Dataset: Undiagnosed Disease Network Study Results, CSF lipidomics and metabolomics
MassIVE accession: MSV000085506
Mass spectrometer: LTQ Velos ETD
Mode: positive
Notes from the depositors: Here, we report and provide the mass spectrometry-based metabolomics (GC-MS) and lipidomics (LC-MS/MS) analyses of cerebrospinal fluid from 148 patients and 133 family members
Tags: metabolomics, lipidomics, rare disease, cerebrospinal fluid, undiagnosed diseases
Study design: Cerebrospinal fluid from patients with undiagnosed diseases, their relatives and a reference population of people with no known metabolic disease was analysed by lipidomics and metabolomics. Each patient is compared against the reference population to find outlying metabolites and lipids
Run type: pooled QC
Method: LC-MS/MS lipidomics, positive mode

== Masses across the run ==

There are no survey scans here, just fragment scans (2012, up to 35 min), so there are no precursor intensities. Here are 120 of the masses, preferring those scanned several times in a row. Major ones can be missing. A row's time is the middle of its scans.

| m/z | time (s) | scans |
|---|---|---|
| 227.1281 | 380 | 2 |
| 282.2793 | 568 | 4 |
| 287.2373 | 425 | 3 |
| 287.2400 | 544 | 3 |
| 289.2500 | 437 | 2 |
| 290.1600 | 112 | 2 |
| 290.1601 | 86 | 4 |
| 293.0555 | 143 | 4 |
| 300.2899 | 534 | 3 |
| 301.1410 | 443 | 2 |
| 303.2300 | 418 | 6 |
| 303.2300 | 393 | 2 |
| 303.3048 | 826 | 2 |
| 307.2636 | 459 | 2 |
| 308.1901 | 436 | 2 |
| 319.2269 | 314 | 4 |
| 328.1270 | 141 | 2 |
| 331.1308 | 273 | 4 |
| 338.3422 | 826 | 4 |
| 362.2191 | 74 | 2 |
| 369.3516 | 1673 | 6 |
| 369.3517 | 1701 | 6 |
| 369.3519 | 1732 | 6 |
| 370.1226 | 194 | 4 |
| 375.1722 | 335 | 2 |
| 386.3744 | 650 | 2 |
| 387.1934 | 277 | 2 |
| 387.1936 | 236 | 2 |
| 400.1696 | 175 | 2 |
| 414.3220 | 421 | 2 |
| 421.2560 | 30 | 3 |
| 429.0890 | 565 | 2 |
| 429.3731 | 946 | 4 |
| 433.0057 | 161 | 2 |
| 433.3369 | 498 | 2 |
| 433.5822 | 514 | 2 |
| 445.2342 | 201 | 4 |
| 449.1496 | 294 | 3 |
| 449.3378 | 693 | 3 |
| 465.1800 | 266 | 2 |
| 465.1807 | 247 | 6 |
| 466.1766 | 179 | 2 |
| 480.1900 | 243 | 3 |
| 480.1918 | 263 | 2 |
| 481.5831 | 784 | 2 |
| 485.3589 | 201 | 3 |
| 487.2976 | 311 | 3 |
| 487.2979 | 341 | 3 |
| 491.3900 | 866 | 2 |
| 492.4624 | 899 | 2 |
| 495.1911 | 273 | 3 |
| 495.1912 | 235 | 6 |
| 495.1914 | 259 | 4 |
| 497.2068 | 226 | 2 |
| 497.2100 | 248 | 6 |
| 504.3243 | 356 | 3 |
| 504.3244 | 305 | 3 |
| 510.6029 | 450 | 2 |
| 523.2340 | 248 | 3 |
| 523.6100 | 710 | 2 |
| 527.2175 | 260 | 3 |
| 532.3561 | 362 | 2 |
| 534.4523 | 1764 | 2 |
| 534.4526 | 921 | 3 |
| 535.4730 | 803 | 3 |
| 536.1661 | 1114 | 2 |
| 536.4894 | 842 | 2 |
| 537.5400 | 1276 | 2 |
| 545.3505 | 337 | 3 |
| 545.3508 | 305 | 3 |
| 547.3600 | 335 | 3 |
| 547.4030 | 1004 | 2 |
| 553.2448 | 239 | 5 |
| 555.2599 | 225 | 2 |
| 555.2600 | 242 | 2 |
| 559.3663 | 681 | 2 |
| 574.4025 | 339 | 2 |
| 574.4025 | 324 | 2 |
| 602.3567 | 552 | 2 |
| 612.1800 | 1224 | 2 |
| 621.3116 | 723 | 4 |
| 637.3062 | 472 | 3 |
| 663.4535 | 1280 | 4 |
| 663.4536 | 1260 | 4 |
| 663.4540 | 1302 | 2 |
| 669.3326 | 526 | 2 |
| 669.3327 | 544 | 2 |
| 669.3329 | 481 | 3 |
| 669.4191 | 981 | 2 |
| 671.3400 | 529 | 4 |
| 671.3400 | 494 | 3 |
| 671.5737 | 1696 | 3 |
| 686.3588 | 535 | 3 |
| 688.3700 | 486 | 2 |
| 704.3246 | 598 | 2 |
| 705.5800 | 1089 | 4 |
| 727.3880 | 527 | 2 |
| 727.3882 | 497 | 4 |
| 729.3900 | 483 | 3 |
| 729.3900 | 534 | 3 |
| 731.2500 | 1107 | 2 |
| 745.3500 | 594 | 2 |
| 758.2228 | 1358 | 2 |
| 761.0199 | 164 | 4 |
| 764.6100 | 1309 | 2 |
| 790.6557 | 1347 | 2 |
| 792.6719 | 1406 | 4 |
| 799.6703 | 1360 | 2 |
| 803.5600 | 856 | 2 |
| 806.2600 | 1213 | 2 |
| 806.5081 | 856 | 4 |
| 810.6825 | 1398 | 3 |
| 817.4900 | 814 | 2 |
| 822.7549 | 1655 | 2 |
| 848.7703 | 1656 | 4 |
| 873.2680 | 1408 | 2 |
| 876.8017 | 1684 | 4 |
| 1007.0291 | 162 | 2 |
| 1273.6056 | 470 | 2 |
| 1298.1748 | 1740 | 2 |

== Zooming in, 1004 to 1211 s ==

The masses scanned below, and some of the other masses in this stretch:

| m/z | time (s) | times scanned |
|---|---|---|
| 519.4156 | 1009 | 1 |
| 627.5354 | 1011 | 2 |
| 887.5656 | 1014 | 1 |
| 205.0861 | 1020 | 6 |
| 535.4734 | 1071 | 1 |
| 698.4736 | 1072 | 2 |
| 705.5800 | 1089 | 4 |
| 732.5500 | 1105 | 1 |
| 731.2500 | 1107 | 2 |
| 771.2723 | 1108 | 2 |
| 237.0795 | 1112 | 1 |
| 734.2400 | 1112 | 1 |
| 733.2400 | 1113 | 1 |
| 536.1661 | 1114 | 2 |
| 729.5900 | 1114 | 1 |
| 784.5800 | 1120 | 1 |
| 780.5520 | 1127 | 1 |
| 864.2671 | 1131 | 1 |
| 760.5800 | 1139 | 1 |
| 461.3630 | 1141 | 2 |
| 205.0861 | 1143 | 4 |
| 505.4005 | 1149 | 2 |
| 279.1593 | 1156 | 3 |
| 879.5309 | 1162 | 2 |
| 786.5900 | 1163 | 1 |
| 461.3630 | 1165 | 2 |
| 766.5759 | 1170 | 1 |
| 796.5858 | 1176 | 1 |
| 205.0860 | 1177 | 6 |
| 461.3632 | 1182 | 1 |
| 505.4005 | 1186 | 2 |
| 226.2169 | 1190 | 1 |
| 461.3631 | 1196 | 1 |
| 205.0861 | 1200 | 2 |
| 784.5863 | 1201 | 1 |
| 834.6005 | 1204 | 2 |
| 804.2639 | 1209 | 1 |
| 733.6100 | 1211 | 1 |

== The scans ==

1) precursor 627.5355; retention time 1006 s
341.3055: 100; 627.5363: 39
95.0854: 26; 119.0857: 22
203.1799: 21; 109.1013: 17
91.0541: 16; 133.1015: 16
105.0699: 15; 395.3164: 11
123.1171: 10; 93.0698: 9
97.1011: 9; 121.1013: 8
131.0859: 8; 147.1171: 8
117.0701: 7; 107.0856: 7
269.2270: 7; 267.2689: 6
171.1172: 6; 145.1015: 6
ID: Best ion formula, uncertain: C41H71O4+.
Peak formulas, by exact mass: 91.0541 C7H7+ | 93.0698 C7H9+ | 95.0854 C7H11+ | 97.1011 C7H13+ | 105.0699 C8H9+ | 107.0856 C8H11+ | 109.1013 C8H13+ | 117.0701 C9H9+ | 119.0857 C9H11+ | 121.1013 C9H13+ | 123.1171 C9H15+ | 131.0859 C10H11+ | 133.1015 C10H13+ | 145.1015 C11H13+ | 147.1171 C11H15+ | 171.1172 C13H15+ | 203.1799 C15H23+ | 267.2689 C18H35O+ | 269.2270 C20H29+ | 341.3055 C21H41O3+ | 395.3164 C24H43O4+ | 627.5363 C41H71O4+ precursor

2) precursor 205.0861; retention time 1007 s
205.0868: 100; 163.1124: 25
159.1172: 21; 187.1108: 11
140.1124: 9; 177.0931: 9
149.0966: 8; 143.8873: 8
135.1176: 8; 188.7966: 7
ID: Best ion formula, uncertain: C12H13O3+. A better scan would help confirm this.

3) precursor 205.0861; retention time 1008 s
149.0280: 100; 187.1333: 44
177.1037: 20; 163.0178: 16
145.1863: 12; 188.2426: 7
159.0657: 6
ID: Ion formula C12H13O3+; adduct and structure open. A better scan would help confirm this. Some main peaks are unassigned, so the spectrum may be mixed.

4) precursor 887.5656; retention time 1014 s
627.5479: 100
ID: Probably PI 38:4, C47H83O13P, as [M+H]+. Estimated probability 0.71.
Peak formulas, by exact mass: 627.5479 C38H76O4P+

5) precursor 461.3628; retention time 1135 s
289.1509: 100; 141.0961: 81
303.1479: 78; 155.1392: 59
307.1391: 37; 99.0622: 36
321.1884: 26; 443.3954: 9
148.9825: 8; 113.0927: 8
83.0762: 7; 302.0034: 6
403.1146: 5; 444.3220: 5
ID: Best ion formula, uncertain: C29H49O4+. A better scan would help confirm this. Some main peaks are unassigned, so the spectrum may be mixed.

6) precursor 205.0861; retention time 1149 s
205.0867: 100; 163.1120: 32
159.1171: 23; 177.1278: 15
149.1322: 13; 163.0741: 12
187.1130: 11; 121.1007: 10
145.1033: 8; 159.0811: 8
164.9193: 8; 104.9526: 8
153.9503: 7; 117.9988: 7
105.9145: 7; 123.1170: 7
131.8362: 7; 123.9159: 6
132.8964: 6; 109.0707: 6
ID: Best ion formula, uncertain: C12H13O3+. A better scan would help confirm this.

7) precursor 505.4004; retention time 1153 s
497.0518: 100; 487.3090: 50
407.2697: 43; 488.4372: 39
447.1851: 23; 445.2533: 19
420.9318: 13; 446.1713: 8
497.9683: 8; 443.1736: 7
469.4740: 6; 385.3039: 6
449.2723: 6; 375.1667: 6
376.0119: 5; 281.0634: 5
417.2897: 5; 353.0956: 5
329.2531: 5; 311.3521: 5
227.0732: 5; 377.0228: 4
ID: Best ion formula, uncertain: C30H53N2O4+. A better scan would help confirm this. Some main peaks are unassigned, so the spectrum may be mixed.

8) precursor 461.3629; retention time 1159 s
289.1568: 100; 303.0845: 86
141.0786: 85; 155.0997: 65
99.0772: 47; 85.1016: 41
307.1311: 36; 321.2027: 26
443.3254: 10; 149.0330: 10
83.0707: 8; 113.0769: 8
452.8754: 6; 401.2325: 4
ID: Ion formula C29H49O4+; adduct and structure open. A better scan would help confirm this. Some main peaks are unassigned, so the spectrum may be mixed.

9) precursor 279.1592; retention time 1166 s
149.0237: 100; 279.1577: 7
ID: Likely formula C16H22O4 ([M+H]+, ion C16H23O4+). Estimated probability 0.84.
Peak formulas, by exact mass: 149.0237 C8H5O3+ (loss of C8H18O) | 279.1577 C16H23O4+ precursor

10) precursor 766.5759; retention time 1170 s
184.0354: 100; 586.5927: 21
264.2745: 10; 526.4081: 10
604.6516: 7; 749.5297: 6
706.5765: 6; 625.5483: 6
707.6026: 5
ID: Ion formula C44H81NO7P+; adduct and structure open. A better scan would help confirm this.

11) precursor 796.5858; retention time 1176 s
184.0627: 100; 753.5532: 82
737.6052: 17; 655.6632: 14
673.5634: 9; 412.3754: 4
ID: Best ion formula, uncertain: C45H83NO8P+. A better scan would help confirm this. Some main peaks are unassigned, so the spectrum may be mixed.

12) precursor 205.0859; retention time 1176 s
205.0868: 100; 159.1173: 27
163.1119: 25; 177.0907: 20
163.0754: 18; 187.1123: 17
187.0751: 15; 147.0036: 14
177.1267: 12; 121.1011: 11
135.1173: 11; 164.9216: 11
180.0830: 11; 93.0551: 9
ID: Best ion formula, uncertain: C12H13O3+. A better scan would help confirm this.

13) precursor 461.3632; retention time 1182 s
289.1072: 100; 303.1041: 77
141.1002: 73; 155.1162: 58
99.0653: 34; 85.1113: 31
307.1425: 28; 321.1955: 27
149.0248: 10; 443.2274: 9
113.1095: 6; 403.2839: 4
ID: Ion formula C29H49O4+; adduct and structure open. A better scan would help confirm this. Some main peaks are unassigned, so the spectrum may be mixed.

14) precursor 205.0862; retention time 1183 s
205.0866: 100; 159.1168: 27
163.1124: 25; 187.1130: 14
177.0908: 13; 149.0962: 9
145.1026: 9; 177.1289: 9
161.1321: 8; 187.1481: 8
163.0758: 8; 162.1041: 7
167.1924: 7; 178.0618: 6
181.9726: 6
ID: Best ion formula, uncertain: C12H13O3+. A better scan would help confirm this.

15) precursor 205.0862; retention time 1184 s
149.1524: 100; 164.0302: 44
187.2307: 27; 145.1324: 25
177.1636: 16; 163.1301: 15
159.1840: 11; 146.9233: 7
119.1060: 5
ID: Best ion formula, uncertain: C12H13O3+. A better scan would help confirm this. Some main peaks are unassigned, so the spectrum may be mixed.

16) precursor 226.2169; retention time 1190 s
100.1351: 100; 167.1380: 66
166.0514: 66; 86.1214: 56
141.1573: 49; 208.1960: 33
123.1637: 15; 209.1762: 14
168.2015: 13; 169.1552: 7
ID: Best ion formula, uncertain: C14H28NO+. A better scan would help confirm this. Some main peaks are unassigned, so the spectrum may be mixed.

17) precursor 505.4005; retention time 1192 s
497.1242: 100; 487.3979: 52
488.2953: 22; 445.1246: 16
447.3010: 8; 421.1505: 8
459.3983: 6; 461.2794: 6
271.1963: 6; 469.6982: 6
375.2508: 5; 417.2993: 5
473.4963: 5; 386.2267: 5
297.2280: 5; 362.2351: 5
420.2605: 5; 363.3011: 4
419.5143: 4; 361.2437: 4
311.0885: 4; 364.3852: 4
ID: Best ion formula, uncertain: C30H53N2O4+. A better scan would help confirm this. Some main peaks are unassigned, so the spectrum may be mixed.

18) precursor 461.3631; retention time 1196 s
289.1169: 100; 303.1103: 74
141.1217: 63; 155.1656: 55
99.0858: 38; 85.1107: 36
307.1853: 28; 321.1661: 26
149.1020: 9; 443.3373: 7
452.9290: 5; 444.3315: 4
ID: Best ion formula, uncertain: C29H49O4+. A better scan would help confirm this. Some main peaks are unassigned, so the spectrum may be mixed.

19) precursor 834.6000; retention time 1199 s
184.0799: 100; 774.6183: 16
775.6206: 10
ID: Best ion formula, uncertain: C48H85NO8P+. A better scan would help confirm this.

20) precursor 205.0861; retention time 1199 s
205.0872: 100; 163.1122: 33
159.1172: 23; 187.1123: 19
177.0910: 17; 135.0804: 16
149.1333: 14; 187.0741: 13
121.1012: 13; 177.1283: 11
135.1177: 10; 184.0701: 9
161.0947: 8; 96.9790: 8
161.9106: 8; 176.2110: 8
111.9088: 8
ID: Best ion formula, uncertain: C12H13O3+. A better scan would help confirm this.

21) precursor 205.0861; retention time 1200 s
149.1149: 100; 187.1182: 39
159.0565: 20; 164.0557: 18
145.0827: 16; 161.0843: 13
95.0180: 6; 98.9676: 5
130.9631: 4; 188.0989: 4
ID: Best ion formula, uncertain: C12H13O3+. A better scan would help confirm this. Some main peaks are unassigned, so the spectrum may be mixed.

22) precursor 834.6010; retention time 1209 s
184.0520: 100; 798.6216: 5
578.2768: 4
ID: Likely formula C48H84NO8P ([M+H]+, ion C48H85NO8P+). A better scan would help confirm this. Estimated probability 0.79.

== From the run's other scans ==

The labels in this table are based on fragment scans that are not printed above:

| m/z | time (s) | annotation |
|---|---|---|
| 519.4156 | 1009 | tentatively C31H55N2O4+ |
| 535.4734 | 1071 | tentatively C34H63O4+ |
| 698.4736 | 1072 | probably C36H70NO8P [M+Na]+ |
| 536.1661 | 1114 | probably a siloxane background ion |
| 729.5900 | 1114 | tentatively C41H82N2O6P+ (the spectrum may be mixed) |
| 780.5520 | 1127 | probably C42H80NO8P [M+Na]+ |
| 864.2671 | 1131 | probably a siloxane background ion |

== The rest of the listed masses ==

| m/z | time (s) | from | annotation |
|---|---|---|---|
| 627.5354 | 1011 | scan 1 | tentatively C41H71O4+ |
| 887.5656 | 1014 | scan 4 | likely PI 38:4, C47H83O13P [M+H]+ |
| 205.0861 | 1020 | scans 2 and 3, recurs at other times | tentatively C12H13O3+ (perhaps background, or a peak's tail) |
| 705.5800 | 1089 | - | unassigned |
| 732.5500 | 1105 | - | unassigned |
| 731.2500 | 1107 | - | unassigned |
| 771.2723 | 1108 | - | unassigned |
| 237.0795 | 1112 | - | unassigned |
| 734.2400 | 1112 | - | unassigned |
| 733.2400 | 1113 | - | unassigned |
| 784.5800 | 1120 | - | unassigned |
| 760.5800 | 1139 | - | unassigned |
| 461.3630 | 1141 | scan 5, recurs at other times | tentatively C29H49O4+ (the spectrum may be mixed) (perhaps background, or a peak's tail) |
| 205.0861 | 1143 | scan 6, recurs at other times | tentatively C12H13O3+ (perhaps background, or a peak's tail) |
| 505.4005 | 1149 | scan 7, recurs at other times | tentatively C30H53N2O4+ (the spectrum may be mixed) (perhaps background, or a peak's tail) |
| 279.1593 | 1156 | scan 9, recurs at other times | probably C16H22O4 [M+H]+ (perhaps background, or a peak's tail) |
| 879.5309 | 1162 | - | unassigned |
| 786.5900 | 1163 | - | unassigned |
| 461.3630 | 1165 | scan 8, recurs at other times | probably C29H49O4+ (the spectrum may be mixed) (perhaps background, or a peak's tail) |
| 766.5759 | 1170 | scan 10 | probably C44H81NO7P+ |
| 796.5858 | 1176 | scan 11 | tentatively C45H83NO8P+ (the spectrum may be mixed) |
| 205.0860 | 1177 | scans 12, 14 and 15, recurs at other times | tentatively C12H13O3+ (perhaps background, or a peak's tail) |
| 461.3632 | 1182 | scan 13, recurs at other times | probably C29H49O4+ (the spectrum may be mixed) (perhaps background, or a peak's tail) |
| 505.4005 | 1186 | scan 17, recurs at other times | tentatively C30H53N2O4+ (the spectrum may be mixed) (perhaps background, or a peak's tail) |
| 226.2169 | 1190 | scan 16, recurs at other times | tentatively C14H28NO+ (the spectrum may be mixed) (perhaps background, or a peak's tail) |
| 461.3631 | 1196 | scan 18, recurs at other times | tentatively C29H49O4+ (the spectrum may be mixed) (perhaps background, or a peak's tail) |
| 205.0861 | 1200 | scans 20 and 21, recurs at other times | tentatively C12H13O3+ (perhaps background, or a peak's tail) |
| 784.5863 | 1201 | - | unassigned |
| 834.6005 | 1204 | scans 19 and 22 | probably C48H84NO8P [M+H]+ |
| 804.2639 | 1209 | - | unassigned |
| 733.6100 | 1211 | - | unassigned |